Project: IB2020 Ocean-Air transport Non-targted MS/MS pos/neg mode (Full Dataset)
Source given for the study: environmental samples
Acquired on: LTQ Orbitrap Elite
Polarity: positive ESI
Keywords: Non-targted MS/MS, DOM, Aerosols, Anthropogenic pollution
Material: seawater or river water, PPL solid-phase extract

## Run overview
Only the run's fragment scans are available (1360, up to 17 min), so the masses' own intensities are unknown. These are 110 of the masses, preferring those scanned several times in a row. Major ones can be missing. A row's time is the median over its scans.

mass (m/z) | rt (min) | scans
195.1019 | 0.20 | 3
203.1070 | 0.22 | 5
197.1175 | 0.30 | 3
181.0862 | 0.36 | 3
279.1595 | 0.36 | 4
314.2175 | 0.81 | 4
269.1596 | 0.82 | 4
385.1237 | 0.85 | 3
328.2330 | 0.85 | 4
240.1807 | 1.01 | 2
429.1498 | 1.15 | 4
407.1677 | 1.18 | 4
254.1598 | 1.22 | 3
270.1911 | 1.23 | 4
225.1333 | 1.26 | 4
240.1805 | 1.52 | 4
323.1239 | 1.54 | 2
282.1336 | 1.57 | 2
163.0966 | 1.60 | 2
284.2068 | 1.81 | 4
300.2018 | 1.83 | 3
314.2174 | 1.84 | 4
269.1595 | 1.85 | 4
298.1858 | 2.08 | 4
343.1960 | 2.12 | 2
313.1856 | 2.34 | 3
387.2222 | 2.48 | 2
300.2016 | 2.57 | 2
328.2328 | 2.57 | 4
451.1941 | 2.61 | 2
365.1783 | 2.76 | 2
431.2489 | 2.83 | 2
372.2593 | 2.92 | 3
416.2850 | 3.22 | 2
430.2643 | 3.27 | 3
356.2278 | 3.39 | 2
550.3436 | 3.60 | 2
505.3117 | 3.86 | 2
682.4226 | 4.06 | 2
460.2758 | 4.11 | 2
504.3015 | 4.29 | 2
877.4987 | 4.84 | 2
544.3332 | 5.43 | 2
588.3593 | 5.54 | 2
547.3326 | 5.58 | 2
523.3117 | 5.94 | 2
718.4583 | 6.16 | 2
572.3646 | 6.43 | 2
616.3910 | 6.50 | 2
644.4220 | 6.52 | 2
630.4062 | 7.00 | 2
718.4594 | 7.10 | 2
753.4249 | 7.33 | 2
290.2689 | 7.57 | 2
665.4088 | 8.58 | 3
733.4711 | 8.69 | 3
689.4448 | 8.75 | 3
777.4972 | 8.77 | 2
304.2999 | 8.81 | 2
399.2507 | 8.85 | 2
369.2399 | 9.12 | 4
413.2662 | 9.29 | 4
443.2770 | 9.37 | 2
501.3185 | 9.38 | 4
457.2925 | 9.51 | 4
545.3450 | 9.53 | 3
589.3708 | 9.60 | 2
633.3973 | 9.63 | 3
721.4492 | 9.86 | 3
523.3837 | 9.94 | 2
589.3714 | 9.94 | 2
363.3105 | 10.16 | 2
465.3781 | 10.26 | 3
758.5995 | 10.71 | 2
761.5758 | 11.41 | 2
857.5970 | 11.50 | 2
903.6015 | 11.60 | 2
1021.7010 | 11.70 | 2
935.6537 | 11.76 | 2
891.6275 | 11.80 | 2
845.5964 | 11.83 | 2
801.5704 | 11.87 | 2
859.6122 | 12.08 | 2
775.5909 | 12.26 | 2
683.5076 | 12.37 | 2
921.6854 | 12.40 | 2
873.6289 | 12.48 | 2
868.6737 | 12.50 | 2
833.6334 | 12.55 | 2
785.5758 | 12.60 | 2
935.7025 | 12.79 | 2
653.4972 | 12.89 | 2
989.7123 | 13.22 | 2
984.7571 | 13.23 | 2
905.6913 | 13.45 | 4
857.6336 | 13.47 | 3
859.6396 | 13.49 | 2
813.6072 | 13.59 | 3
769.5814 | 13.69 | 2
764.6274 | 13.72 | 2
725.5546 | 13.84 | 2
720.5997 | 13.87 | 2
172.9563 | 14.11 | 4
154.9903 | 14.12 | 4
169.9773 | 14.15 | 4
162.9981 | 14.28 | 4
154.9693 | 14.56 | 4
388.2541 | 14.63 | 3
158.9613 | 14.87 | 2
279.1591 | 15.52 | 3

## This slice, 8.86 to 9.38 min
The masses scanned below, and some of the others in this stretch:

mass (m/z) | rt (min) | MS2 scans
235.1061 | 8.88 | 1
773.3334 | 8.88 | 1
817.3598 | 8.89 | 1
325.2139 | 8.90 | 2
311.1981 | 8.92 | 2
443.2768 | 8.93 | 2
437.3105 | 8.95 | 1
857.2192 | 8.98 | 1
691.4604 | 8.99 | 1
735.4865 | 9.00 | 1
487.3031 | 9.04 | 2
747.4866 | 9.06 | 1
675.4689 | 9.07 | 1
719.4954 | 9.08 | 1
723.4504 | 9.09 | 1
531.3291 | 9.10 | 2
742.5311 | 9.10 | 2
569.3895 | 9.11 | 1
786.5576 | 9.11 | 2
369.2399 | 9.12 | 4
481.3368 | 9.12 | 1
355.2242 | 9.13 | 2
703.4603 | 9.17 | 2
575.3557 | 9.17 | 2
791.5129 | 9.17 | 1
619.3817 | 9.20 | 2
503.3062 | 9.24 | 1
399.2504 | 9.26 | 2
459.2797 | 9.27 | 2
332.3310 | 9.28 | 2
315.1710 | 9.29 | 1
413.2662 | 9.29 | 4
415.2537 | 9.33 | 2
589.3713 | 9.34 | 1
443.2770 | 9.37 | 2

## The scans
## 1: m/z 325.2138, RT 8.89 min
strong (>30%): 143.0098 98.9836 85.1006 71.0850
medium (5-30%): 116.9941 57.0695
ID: Likely formula C15H33O5P ([M+H]+, ion C15H34O5P+). Likely class: Organic phosphoric acids and derivatives.
Ranked candidates for C15H33O5P [M+H]+: 2-hydroxyethyl tridecyl hydrogen phosphate, CCCCCCCCCCCCCOP(=O)(O)OCCO, p=0.19; 2-tridecoxyethyl dihydrogen phosphate, CCCCCCCCCCCCCOCCOP(=O)(O)O, p=0.06; none of these, p=0.75
Assigned peaks: 57.0695 C4H9+; 71.0850 C5H11+; 85.1006 C6H13+; 98.9836 H4O4P+; 143.0098 C2H8O5P+

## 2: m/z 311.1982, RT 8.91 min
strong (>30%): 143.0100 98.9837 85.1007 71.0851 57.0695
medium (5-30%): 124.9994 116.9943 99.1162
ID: Likely formula C14H31O5P ([M+H]+, ion C14H32O5P+). Likely class: Organic phosphoric acids and derivatives.
Assigned peaks: 57.0695 C4H9+; 71.0851 C5H11+; 85.1007 C6H13+; 98.9837 H4O4P+; 99.1162 C7H15+; 124.9994 C2H6O4P+; 143.0100 C2H8O5P+

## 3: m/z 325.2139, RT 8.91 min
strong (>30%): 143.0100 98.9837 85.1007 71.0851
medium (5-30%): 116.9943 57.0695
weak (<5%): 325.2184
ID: Likely formula C15H33O5P ([M+H]+, ion C15H34O5P+). Likely class: Organic phosphoric acids and derivatives.
Ranked candidates for C15H33O5P [M+H]+: 2-hydroxyethyl tridecyl hydrogen phosphate, CCCCCCCCCCCCCOP(=O)(O)OCCO, p=0.19; 2-tridecoxyethyl dihydrogen phosphate, CCCCCCCCCCCCCOCCOP(=O)(O)O, p=0.06; none of these, p=0.75
Assigned peaks: 57.0695 C4H9+; 71.0851 C5H11+; 85.1007 C6H13+; 98.9837 H4O4P+; 143.0100 C2H8O5P+

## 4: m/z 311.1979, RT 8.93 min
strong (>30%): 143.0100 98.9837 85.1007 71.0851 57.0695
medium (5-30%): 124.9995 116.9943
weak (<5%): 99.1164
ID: Likely formula C14H31O5P ([M+H]+, ion C14H32O5P+). Likely class: Organic phosphoric acids and derivatives.
Assigned peaks: 57.0695 C4H9+; 71.0851 C5H11+; 85.1007 C6H13+; 98.9837 H4O4P+; 99.1164 C7H15+; 124.9995 C2H6O4P+; 143.0100 C2H8O5P+

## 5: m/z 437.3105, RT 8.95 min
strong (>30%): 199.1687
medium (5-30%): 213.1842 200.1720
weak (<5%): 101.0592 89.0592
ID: Tentatively CCCCCCCCCC(=O)OCCOCCOCCOCCOCCOCCO (C22H44O8, [M+H]+). Likely class: Fatty Acyls.
Ranked candidates for C22H44O8 [M+H]+: CCCCCCCCCC(=O)OCCOCCOCCOCCOCCOCCO, p=0.55; none of these, p=0.45
Assigned peaks: 89.0592 C4H9O2+; 101.0592 C5H9O2+; 199.1687 C12H23O2+; 213.1842 C13H25O2+

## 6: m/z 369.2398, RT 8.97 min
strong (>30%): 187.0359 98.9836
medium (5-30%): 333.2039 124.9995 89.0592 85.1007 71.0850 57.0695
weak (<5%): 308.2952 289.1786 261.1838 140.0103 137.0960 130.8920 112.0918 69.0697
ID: Likely formula C17H37O6P ([M+H]+, ion C17H38O6P+). Likely class: Organic phosphoric acids and derivatives.
Ranked candidates for C17H37O6P [M+H]+: 2-(2-tridecoxyethoxy)ethyl dihydrogen phosphate, CCCCCCCCCCCCCOCCOCCOP(=O)(O)O, p=0.23; 2-[2-(11-methyldodecoxy)ethoxy]ethyl dihydrogen phosphate, CC(C)CCCCCCCCCCOCCOCCOP(=O)(O)O, p=0.13; none of these, p=0.64
Assigned peaks: 57.0695 C4H9+; 69.0697 C5H9+; 71.0850 C5H11+; 85.1007 C6H13+; 89.0592 C4H9O2+; 98.9836 H4O4P+; 124.9995 C2H6O4P+; 137.0960 C9H13O+; 187.0359 C4H12O6P+; 261.1838 C17H25O2+

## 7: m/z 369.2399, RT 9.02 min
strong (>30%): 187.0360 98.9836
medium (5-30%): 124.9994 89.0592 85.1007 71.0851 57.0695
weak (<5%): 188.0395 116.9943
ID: Likely formula C17H37O6P ([M+H]+, ion C17H38O6P+). Likely class: Organic phosphoric acids and derivatives.
Ranked candidates for C17H37O6P [M+H]+: 2-(2-tridecoxyethoxy)ethyl dihydrogen phosphate, CCCCCCCCCCCCCOCCOCCOP(=O)(O)O, p=0.23; 2-[2-(11-methyldodecoxy)ethoxy]ethyl dihydrogen phosphate, CC(C)CCCCCCCCCCOCCOCCOP(=O)(O)O, p=0.13; none of these, p=0.64
Assigned peaks: 57.0695 C4H9+; 71.0851 C5H11+; 85.1007 C6H13+; 89.0592 C4H9O2+; 98.9836 H4O4P+; 124.9994 C2H6O4P+; 187.0360 C4H12O6P+

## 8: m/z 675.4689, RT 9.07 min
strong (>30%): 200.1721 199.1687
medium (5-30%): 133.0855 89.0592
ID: Fragments with one fitting formula: 89.0592 C4H9O2+.

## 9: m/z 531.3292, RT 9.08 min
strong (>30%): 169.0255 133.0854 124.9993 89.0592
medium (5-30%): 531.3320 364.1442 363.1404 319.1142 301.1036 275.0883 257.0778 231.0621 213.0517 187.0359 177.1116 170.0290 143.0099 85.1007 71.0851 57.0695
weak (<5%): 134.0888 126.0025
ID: Likely formula C24H51O10P ([M+H]+, ion C24H52O10P+). Likely class: Organic phosphoric acids and derivatives.
Ranked candidates for C24H51O10P [M+H]+: CCCCCCCCCCCCOCCOCCOCCOCCOCCOCCOP(=O)(O)O (in silico), p=0.21; none of these, p=0.79
Assigned peaks: 57.0695 C4H9+; 71.0851 C5H11+; 85.1007 C6H13+; 89.0592 C4H9O2+; 124.9993 C2H6O4P+; 143.0099 C2H8O5P+; 169.0255 C4H10O5P+; 187.0359 C4H12O6P+; 213.0517 C6H14O6P+; 231.0621 C6H16O7P+; 257.0778 C8H18O7P+; 275.0883 C8H20O8P+; 301.1036 C10H22O8P+; 319.1142 C10H24O9P+; 363.1404 C12H28O10P+; 531.3320 C24H52O10P+ precursor

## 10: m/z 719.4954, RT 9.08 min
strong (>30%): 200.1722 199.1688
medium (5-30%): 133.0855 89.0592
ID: Fragments with one fitting formula: 89.0592 C4H9O2+.

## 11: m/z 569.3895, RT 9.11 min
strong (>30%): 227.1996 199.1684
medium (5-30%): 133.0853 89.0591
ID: Tentatively CCCCCCCCCC(=O)OCCOCCOCCOCCOCCOCCOCCOCCOCCO or a related isomer (C28H56O11, [M+H]+).
Ranked candidates for C28H56O11 [M+H]+: CCCCCCCCCC(=O)OCCOCCOCCOCCOCCOCCOCCOCCOCCO, p=0.36; none of these, p=0.64
Assigned peaks: 89.0591 C4H9O2+; 199.1684 C12H23O2+; 227.1996 C14H27O2+

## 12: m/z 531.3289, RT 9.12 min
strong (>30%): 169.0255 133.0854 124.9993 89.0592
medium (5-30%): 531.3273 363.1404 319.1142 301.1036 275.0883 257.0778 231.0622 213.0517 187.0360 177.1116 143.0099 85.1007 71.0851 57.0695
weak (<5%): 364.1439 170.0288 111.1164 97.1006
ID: Likely formula C24H51O10P ([M+H]+, ion C24H52O10P+). Likely class: Organic phosphoric acids and derivatives.
Ranked candidates for C24H51O10P [M+H]+: CCCCCCCCCCCCOCCOCCOCCOCCOCCOCCOP(=O)(O)O (in silico), p=0.21; none of these, p=0.79
Assigned peaks: 57.0695 C4H9+; 71.0851 C5H11+; 85.1007 C6H13+; 89.0592 C4H9O2+; 97.1006 C7H13+; 111.1164 C8H15+; 124.9993 C2H6O4P+; 143.0099 C2H8O5P+; 169.0255 C4H10O5P+; 187.0360 C4H12O6P+; 213.0517 C6H14O6P+; 231.0622 C6H16O7P+; 257.0778 C8H18O7P+; 275.0883 C8H20O8P+; 301.1036 C10H22O8P+; 319.1142 C10H24O9P+; 363.1404 C12H28O10P+; 531.3273 C24H52O10P+ precursor

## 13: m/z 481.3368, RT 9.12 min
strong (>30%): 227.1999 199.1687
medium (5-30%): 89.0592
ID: C24H49O9+ fits the precursor's mass; [M+H]+ of C24H48O9. Structure not assigned.
Assigned peaks: 89.0592 C4H9O2+; 199.1687 C12H23O2+; 227.1999 C14H27O2+

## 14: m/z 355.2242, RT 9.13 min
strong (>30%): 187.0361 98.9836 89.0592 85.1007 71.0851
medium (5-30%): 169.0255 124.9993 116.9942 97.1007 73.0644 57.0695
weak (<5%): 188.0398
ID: Likely formula C16H35O6P ([M+H]+, ion C16H36O6P+). Likely class: Organic phosphoric acids and derivatives.
Ranked candidates for C16H35O6P [M+H]+: 2-(2-dodecoxyethoxy)ethyl dihydrogen phosphate, CCCCCCCCCCCCOCCOCCOP(=O)(O)O, p=0.46; none of these, p=0.54
Assigned peaks: 57.0695 C4H9+; 71.0851 C5H11+; 73.0644 C4H9O+; 85.1007 C6H13+; 89.0592 C4H9O2+; 97.1007 C7H13+; 98.9836 H4O4P+; 124.9993 C2H6O4P+; 169.0255 C4H10O5P+; 187.0361 C4H12O6P+

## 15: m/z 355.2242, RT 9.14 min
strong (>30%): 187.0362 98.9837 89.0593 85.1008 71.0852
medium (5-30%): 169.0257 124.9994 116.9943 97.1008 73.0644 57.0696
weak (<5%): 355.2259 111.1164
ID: Likely formula C16H35O6P ([M+H]+, ion C16H36O6P+). Likely class: Organic phosphoric acids and derivatives.
Ranked candidates for C16H35O6P [M+H]+: 2-(2-dodecoxyethoxy)ethyl dihydrogen phosphate, CCCCCCCCCCCCOCCOCCOP(=O)(O)O, p=0.46; none of these, p=0.54
Assigned peaks: 57.0696 C4H9+; 71.0852 C5H11+; 73.0644 C4H9O+; 85.1008 C6H13+; 89.0593 C4H9O2+; 97.1008 C7H13+; 98.9837 H4O4P+; 111.1164 C8H15+; 124.9994 C2H6O4P+; 169.0257 C4H10O5P+; 187.0362 C4H12O6P+; 355.2259 C16H36O6P+ precursor

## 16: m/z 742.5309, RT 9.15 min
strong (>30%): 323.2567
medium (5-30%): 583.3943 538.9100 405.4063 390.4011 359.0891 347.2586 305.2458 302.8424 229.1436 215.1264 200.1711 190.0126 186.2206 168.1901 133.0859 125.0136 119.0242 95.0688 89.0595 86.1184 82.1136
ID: Fragments with one fitting formula: 89.0595 C4H9O2+. Possible markers: 89.0595 (polyethylene glycol unit).

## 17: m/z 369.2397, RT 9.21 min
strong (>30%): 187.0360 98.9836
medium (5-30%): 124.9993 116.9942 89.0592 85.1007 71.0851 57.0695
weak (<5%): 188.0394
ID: Likely formula C17H37O6P ([M+H]+, ion C17H38O6P+). Likely class: Organic phosphoric acids and derivatives.
Ranked candidates for C17H37O6P [M+H]+: 2-(2-tridecoxyethoxy)ethyl dihydrogen phosphate, CCCCCCCCCCCCCOCCOCCOP(=O)(O)O, p=0.23; 2-[2-(11-methyldodecoxy)ethoxy]ethyl dihydrogen phosphate, CC(C)CCCCCCCCCCOCCOCCOP(=O)(O)O, p=0.13; none of these, p=0.64
Assigned peaks: 57.0695 C4H9+; 71.0851 C5H11+; 85.1007 C6H13+; 89.0592 C4H9O2+; 98.9836 H4O4P+; 124.9993 C2H6O4P+; 187.0360 C4H12O6P+

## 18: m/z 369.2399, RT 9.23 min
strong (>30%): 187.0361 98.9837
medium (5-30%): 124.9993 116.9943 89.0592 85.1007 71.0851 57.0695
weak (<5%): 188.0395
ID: Likely formula C17H37O6P ([M+H]+, ion C17H38O6P+). Likely class: Organic phosphoric acids and derivatives.
Ranked candidates for C17H37O6P [M+H]+: 2-(2-tridecoxyethoxy)ethyl dihydrogen phosphate, CCCCCCCCCCCCCOCCOCCOP(=O)(O)O, p=0.23; 2-[2-(11-methyldodecoxy)ethoxy]ethyl dihydrogen phosphate, CC(C)CCCCCCCCCCOCCOCCOP(=O)(O)O, p=0.13; none of these, p=0.64
Assigned peaks: 57.0695 C4H9+; 71.0851 C5H11+; 85.1007 C6H13+; 89.0592 C4H9O2+; 98.9837 H4O4P+; 124.9993 C2H6O4P+; 187.0361 C4H12O6P+

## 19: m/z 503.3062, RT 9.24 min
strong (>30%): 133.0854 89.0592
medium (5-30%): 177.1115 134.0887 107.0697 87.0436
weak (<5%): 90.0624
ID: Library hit: undecaethylene glycol; C22H46O12; [M+H]+; OCCOCCOCCOCCOCCOCCOCCOCCOCCOCCOCCO. Compound class: Organic oxygen compounds / Organooxygen compounds.
Assigned peaks: 87.0436 C4H7O2+; 89.0592 C4H9O2+ from *CCOCCO; 107.0697 C4H11O3+ from *OCCOCCO

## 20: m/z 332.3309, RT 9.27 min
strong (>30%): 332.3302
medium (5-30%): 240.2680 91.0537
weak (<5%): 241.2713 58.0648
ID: [M]+ of C23H42N: Benzyl-dimethyl-tetradecylammonium, CCCCCCCCCCCCCC[N+](C)(C)Cc1ccccc1, or an isomer much like it. Likely class: Benzene and substituted derivatives.
Assigned peaks: 58.0648 C3H8N+; 91.0537 C7H7+; 240.2680 C16H34N+ loss of C7H8; 332.3302 C23H42N+ precursor

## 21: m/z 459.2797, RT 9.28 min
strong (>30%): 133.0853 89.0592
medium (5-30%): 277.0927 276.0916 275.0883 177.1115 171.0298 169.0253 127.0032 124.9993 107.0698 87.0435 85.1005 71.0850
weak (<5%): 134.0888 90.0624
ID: Likely decaethylene glycol, OCCOCCOCCOCCOCCOCCOCCOCCOCCOCCO or a close isomer (C20H42O11, [M+H]+). Likely class: Organooxygen compounds.
Ranked candidates for C20H42O11 [M+H]+: decaethylene glycol, OCCOCCOCCOCCOCCOCCOCCOCCOCCOCCO, p=0.40; none of these, p=0.60
Assigned peaks: 71.0850 C5H11+; 85.1005 C6H13+; 87.0435 C4H7O2+; 89.0592 C4H9O2+; 107.0698 C4H11O3+

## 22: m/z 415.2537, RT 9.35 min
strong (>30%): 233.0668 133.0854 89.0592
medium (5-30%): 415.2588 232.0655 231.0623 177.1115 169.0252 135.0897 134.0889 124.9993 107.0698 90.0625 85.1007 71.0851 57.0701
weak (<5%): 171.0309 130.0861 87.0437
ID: Likely Nonaethylene glycol, OCCOCCOCCOCCOCCOCCOCCOCCOCCO (C18H38O10, [M+H]+). Likely class: Organooxygen compounds. This scan alone may not settle the call.
Ranked candidates for C18H38O10 [M+H]+: Nonaethylene glycol, OCCOCCOCCOCCOCCOCCOCCOCCOCCO, p=0.86; none of these, p=0.14
Assigned peaks: 57.0701 C4H9+; 71.0851 C5H11+; 85.1007 C6H13+; 87.0437 C4H7O2+; 89.0592 C4H9O2+ from *CCOCCO; 107.0698 C4H11O3+ from *OCCOCCO

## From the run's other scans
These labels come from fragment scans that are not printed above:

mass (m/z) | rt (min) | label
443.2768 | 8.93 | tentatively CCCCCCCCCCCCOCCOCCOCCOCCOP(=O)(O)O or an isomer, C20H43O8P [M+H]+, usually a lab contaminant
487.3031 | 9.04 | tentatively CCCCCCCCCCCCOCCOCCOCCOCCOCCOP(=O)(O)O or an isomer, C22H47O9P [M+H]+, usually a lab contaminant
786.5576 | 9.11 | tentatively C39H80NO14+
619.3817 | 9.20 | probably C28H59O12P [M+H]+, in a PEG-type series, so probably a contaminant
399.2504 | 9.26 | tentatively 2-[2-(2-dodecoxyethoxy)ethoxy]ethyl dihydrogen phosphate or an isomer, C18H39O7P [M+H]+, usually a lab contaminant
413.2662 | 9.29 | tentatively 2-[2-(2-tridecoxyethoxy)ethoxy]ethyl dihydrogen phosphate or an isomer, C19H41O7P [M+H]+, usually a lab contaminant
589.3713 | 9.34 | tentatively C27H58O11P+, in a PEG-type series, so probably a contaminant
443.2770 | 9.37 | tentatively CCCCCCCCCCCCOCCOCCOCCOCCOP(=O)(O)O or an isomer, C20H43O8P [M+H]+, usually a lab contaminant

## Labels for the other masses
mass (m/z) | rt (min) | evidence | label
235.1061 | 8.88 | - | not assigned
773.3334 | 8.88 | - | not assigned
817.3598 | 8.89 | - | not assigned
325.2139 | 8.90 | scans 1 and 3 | probably C15H33O5P [M+H]+, in a PEG-type series, so probably a contaminant
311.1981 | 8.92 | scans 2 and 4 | probably C14H31O5P [M+H]+, in a PEG-type series, so probably a contaminant
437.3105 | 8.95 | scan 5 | tentatively CCCCCCCCCC(=O)OCCOCCOCCOCCOCCOCCO, C22H44O8 [M+H]+, usually a lab contaminant
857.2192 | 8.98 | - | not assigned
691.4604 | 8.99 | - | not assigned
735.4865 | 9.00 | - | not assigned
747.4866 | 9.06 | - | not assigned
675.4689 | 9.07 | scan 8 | not assigned
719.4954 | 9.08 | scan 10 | not assigned
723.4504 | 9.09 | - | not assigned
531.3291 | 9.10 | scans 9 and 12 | probably C24H51O10P [M+H]+, in a PEG-type series, so probably a contaminant
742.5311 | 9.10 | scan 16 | not assigned
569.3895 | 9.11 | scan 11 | tentatively CCCCCCCCCC(=O)OCCOCCOCCOCCOCCOCCOCCOCCOCCO or an isomer, C28H56O11 [M+H]+, usually a lab contaminant
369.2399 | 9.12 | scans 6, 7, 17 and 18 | probably C17H37O6P [M+H]+, in a PEG-type series, so probably a contaminant
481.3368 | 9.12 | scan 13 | probably C24H48O9 [M+H]+
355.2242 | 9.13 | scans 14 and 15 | probably C16H35O6P [M+H]+, in a PEG-type series, so probably a contaminant
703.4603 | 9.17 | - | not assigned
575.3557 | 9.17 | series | probably a PEG-type polymer or detergent, in a series 44.026 Da apart in neutral mass
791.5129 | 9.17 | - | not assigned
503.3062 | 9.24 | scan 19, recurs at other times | putatively undecaethylene glycol, C22H46O12 [M+H]+, usually a lab contaminant (perhaps background, or a peak's tail)
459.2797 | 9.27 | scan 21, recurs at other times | likely decaethylene glycol or an isomer, C20H42O11 [M+H]+, usually a lab contaminant (perhaps background, or a peak's tail)
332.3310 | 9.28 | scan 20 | Benzyl-dimethyl-tetradecylammonium or an isomer, C23H42N [M]+, usually a lab contaminant
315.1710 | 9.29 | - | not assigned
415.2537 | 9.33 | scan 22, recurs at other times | likely Nonaethylene glycol, C18H38O10 [M+H]+, usually a lab contaminant (perhaps background, or a peak's tail)